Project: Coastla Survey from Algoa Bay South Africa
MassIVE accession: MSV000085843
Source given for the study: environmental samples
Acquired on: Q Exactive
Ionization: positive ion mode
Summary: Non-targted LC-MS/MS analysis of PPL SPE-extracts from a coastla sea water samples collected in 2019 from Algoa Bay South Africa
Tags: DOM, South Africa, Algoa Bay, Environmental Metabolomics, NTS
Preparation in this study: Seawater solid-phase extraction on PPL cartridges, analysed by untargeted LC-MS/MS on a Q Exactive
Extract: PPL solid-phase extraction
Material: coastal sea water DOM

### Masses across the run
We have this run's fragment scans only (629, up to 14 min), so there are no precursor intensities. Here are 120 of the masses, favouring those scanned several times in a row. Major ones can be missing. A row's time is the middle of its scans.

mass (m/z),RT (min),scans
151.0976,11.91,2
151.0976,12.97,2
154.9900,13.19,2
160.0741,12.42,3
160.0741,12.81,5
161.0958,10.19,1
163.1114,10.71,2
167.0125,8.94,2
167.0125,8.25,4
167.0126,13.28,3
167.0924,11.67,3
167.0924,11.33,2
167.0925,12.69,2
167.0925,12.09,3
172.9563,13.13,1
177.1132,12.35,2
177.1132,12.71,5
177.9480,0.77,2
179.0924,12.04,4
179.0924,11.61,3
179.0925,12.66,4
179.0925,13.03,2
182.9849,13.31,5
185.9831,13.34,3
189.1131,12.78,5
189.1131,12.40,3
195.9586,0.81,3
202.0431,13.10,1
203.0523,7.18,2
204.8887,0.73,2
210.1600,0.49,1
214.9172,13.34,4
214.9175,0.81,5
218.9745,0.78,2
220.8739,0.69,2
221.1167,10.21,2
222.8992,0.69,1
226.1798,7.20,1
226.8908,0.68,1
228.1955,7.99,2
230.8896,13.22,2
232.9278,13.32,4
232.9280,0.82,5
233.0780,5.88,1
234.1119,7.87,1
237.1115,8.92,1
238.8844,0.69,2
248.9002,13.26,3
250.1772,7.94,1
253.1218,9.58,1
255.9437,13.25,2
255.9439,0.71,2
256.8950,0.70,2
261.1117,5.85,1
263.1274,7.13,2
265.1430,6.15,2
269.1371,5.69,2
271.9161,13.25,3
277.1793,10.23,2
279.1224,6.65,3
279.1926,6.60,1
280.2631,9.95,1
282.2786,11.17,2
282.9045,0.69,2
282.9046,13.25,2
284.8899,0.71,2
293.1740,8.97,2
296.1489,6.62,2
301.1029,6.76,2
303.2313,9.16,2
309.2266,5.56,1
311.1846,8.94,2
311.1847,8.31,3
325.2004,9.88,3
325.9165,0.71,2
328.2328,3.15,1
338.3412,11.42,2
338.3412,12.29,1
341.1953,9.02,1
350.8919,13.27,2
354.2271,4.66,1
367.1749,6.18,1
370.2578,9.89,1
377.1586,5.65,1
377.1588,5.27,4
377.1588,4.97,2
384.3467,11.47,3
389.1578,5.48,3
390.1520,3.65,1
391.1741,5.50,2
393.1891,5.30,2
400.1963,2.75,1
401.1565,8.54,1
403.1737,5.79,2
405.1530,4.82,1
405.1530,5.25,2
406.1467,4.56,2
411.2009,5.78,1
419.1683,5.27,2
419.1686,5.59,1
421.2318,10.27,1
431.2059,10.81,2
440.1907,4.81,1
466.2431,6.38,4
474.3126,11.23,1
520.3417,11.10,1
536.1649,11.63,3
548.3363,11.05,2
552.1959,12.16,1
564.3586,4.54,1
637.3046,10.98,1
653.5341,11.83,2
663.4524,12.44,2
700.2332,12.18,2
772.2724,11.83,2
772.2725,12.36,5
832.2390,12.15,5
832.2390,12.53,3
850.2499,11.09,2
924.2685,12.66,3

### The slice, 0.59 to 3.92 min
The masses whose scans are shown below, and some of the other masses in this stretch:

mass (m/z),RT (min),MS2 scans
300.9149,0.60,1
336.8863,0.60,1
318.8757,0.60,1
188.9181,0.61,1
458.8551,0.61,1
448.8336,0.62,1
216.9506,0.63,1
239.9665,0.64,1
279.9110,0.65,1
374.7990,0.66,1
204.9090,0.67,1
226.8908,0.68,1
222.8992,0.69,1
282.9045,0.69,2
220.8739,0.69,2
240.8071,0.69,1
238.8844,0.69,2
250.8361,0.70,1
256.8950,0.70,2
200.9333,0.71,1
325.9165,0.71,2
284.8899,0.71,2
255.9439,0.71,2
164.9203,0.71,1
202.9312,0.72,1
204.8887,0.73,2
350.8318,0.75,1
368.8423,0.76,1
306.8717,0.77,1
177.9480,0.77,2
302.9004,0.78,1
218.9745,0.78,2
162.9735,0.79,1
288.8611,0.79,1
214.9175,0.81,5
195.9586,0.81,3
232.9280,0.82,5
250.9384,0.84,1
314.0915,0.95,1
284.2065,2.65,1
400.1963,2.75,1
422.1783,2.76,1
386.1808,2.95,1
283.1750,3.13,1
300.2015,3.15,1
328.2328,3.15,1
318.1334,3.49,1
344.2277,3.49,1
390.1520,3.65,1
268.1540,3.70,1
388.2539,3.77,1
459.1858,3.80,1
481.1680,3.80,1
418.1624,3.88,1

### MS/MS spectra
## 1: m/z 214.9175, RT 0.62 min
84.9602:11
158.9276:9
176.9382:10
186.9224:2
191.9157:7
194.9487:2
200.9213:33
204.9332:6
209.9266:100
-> Reads as inorganic or metal-containing ion.

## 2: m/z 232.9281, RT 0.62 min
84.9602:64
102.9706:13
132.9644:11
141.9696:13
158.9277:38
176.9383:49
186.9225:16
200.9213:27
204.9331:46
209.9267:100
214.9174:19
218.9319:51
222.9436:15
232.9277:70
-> Reads as inorganic or metal-containing ion.

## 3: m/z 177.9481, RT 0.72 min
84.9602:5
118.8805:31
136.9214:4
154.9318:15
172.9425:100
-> Reads as inorganic or metal-containing ion.

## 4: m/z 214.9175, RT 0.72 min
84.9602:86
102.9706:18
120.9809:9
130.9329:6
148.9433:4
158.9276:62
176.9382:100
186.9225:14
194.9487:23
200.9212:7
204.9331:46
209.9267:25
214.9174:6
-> Reads as inorganic or metal-containing ion.

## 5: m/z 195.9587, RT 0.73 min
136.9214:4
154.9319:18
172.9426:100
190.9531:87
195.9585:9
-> Reads as inorganic or metal-containing ion.

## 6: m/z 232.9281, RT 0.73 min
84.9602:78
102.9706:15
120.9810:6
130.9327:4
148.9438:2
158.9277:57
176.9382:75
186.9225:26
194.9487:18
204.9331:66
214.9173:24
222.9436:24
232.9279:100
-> Reads as inorganic or metal-containing ion.

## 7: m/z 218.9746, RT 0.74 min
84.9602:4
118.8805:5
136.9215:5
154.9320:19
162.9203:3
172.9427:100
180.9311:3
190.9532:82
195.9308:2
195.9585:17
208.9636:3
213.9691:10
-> Reads as inorganic or metal-containing ion.

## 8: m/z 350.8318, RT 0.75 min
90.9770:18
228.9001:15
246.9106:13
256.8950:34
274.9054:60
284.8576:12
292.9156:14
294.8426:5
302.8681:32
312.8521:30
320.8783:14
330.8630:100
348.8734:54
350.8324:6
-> Reads as inorganic or metal-containing ion.

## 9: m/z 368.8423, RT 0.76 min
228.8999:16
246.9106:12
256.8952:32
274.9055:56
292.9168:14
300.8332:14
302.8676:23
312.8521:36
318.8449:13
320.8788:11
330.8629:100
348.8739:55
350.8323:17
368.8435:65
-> Reads as inorganic or metal-containing ion.

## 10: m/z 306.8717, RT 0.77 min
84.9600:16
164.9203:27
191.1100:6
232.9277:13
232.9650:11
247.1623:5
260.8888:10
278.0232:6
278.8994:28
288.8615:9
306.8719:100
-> Reads as inorganic or metal-containing ion.

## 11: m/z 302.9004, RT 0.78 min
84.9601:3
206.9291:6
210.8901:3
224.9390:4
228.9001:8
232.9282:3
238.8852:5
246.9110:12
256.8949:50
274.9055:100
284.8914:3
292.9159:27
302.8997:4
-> Reads as inorganic or metal-containing ion.

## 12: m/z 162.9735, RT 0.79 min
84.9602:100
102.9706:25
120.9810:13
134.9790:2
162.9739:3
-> Reads as inorganic or metal-containing ion.

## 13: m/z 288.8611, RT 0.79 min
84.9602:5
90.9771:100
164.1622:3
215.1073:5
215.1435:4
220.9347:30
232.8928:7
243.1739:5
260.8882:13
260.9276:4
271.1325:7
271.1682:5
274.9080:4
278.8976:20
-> Reads as inorganic or metal-containing ion.

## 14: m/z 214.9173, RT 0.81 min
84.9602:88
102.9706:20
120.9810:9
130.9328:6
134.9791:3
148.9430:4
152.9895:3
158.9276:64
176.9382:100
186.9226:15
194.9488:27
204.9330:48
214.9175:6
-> Reads as inorganic or metal-containing ion.

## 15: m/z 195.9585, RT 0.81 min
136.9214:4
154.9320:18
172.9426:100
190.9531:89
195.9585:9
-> Reads as inorganic or metal-containing ion.

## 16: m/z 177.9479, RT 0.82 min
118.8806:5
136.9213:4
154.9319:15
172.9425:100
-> Reads as inorganic or metal-containing ion.

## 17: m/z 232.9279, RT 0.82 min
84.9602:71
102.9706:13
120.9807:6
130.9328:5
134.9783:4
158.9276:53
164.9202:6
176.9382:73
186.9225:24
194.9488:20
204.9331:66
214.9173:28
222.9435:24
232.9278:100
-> Reads as inorganic or metal-containing ion.

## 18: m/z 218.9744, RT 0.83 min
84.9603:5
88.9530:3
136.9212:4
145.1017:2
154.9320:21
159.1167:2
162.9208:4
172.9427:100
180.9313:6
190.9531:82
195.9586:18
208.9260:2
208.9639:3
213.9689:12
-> Reads as inorganic or metal-containing ion.

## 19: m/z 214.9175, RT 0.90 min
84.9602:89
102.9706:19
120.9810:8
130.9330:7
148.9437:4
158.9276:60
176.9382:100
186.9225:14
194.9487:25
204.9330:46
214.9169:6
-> Reads as inorganic or metal-containing ion.

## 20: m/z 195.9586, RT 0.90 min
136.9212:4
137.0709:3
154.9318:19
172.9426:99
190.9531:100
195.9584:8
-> Reads as inorganic or metal-containing ion.

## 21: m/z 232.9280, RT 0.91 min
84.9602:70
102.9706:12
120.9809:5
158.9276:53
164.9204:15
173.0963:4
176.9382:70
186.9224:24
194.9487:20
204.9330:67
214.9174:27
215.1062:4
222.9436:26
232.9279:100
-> Reads as inorganic or metal-containing ion.

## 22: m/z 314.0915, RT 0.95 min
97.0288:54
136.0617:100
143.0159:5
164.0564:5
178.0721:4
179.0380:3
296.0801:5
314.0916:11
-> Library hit: 5'-Deoxy-5'-(methylsulfinyl)adenosine; C11H15N5O4S; [M+H]+; CS(=O)CC1OC(n2cnc3c(N)ncnc32)C(O)C1O. (Nucleosides, nucleotides, and analogues / 5'-deoxyribonucleosides).
Assigned peaks:
97.0288: C5H5O2+
143.0159: C6H7O2S+
164.0564: C6H6N5O+
178.0721: C7H8N5O+
314.0916: C11H16N5O4S+ precursor

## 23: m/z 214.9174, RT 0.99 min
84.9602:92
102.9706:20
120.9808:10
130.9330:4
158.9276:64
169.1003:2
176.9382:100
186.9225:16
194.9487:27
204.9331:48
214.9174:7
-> Reads as inorganic or metal-containing ion.

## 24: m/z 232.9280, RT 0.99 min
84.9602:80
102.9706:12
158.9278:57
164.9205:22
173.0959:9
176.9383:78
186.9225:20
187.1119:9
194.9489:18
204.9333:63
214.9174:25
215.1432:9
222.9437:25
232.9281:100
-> Reads as inorganic or metal-containing ion.

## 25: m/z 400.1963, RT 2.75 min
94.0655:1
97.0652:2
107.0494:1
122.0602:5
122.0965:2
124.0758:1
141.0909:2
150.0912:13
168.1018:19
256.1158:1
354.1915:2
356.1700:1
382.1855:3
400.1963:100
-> C19H29NO8, seen as [M+H]+. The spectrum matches Onetine, CC1CC(O)(C(C)O)C(=O)OC2CCN(C)CC=C(COC(=O)C1(C)O)C2=O (MSI level 2). (Phenylpropanoids and polyketides / Macrolides and analogues).
Assigned peaks:
94.0655: C6H8N+
97.0652: C6H9O+
107.0494: C7H7O+
122.0602: C7H8NO+
122.0965: C8H12N+
124.0758: C7H10NO+
141.0909: C8H13O2+
150.0912: C9H12NO+
168.1018: C9H14NO2+
354.1915: C18H28NO6+
356.1700: C17H26NO7+
382.1855: C19H28NO7+
400.1963: C19H30NO8+ precursor

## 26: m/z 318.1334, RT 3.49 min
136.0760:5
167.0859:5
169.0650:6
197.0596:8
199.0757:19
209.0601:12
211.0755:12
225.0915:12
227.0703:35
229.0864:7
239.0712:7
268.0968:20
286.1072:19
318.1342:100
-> C17H20NO5+; most likely C17H19NO5 as [M+H]+. No structure assigned.
Chance of each structure for C17H19NO5 [M+H]+:
Haemanthidine, COC1C=CC23c4cc5c(cc4C(O)N(CC2O)C3C1)OCO5: 18%
COC1C=CC23c4cc5c(cc4C(O)OC2CNC3C1)OCO5 (in silico): 3%
none of these: 79%
Assigned peaks:
136.0760: C8H10NO+
167.0859: C13H11+
169.0650: C12H9O+
197.0596: C13H9O2+
199.0757: C13H11O2+
209.0601: C14H9O2+
211.0755: C14H11O2+
225.0915: C15H13O2+
227.0703: C14H11O3+
229.0864: C14H13O3+
239.0712: C15H11O3+
268.0968: C16H14NO3+
286.1072: C16H16NO4+
318.1342: C17H20NO5+ precursor

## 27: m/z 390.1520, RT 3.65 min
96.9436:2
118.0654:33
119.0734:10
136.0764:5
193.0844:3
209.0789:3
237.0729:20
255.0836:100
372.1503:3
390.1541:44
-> Tentative composition C20H24NO7+. A better scan would help confirm this. Much of the strong signal is not assigned to this ion.

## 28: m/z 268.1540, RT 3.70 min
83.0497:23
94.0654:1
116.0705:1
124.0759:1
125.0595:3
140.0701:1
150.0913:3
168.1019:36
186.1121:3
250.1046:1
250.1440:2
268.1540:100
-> The ion is C14H22NO4+.
Assigned peaks:
83.0497: C5H7O+
124.0759: C7H10NO+
125.0595: C7H9O2+
150.0913: C9H12NO+
168.1019: C9H14NO2+
186.1121: C9H16NO3+
250.1440: C14H20NO3+
268.1540: C14H22NO4+ precursor

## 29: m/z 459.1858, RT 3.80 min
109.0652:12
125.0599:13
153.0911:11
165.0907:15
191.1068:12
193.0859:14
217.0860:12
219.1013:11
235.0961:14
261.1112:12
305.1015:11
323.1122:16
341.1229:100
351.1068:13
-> Tentative composition C21H31O11+.
Assigned peaks:
109.0652: C7H9O+
125.0599: C7H9O2+
153.0911: C9H13O2+
165.0907: C10H13O2+
191.1068: C12H15O2+
193.0859: C11H13O3+
217.0860: C13H13O3+
219.1013: C13H15O3+
235.0961: C13H15O4+
323.1122: C16H19O7+
341.1229: C16H21O8+

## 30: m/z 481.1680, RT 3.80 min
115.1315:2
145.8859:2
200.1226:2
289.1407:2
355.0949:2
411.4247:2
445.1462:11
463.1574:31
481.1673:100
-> Tentative composition C21H30NaO11+. This ion alone may not settle the call.
Assigned peaks:
289.1407: C15H22NaO4+
463.1574: C21H28NaO10+
481.1673: C21H30NaO11+ precursor

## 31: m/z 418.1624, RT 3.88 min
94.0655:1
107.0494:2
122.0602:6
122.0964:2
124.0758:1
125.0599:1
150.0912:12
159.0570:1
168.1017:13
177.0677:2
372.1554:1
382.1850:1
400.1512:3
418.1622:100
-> C19H29ClNO7+; most likely C19H28ClNO7 as [M+H]+. No structure assigned.
Assigned peaks:
94.0655: C6H8N+
107.0494: C7H7O+
122.0602: C7H8NO+
122.0964: C8H12N+
124.0758: C7H10NO+
125.0599: C7H9O2+
150.0912: C9H12NO+
159.0570: C8H12ClO+
168.1017: C9H14NO2+
177.0677: C8H14ClO2+
400.1512: C19H27ClNO6+
418.1622: C19H29ClNO7+ precursor

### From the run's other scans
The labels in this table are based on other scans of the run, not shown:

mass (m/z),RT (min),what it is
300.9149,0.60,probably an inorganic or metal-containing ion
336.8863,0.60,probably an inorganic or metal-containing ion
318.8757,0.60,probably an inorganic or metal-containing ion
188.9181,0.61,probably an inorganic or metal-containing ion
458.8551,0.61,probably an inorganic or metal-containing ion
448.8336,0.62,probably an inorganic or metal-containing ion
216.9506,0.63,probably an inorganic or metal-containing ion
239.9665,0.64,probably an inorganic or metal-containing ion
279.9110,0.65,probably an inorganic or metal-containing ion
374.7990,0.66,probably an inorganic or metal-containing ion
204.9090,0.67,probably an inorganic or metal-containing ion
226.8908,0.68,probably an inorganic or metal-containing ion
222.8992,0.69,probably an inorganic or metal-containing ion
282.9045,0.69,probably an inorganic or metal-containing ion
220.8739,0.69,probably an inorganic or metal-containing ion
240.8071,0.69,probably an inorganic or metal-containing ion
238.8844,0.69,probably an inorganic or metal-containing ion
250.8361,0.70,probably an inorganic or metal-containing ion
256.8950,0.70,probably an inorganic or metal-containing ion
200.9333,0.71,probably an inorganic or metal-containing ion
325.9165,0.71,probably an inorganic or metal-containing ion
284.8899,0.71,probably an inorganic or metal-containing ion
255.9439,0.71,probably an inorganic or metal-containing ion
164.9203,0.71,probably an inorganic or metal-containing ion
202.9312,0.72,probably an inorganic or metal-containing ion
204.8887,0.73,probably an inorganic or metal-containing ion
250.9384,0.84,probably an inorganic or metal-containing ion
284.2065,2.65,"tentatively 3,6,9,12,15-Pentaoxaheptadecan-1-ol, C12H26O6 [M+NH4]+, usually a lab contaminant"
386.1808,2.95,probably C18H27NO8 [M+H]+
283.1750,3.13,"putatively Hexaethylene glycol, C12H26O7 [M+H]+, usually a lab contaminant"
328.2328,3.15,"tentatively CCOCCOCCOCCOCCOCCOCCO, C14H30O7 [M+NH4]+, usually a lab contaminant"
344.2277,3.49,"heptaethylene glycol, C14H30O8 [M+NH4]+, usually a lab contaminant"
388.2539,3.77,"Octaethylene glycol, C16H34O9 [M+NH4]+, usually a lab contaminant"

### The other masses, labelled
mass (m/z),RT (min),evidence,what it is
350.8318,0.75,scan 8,probably an inorganic or metal-containing ion
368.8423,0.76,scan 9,probably an inorganic or metal-containing ion
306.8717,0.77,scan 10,probably an inorganic or metal-containing ion
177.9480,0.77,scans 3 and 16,probably an inorganic or metal-containing ion
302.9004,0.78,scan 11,probably an inorganic or metal-containing ion
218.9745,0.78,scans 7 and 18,probably an inorganic or metal-containing ion
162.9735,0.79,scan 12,probably an inorganic or metal-containing ion
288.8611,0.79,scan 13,probably an inorganic or metal-containing ion
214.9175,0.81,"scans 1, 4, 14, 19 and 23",probably an inorganic or metal-containing ion
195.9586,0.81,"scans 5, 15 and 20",probably an inorganic or metal-containing ion
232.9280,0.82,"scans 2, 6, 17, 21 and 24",probably an inorganic or metal-containing ion
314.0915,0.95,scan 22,"putatively 5'-Deoxy-5'-(methylsulfinyl)adenosine, C11H15N5O4S [M+H]+"
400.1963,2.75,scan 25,"putatively Onetine, C19H29NO8 [M+H]+"
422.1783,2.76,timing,probably [M+Na]+ of the molecule that gives 400.1963 (putatively Onetine)
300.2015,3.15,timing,"probably [M+NH4]+ of the molecule that gives 283.1750 (putatively Hexaethylene glycol), usually a lab contaminant"
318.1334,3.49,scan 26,probably C17H19NO5 [M+H]+
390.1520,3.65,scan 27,tentatively C20H24NO7+ (the spectrum may be mixed)
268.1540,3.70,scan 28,C14H22NO4+
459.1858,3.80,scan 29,tentatively C21H31O11+
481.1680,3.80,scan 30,tentatively C21H30NaO11+
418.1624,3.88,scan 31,probably C19H28ClNO7 [M+H]+

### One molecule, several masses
- At 2.75 min, 2 masses probably come from one molecule, putatively Onetine (C19H29NO8): 400.1963 [M+H]+ and 422.1783 [M+Na]+.
- At 3.13 min, 2 masses probably come from one molecule, putatively Hexaethylene glycol (C12H26O7), usually a lab contaminant: 283.1750 [M+H]+ and 300.2015 [M+NH4]+.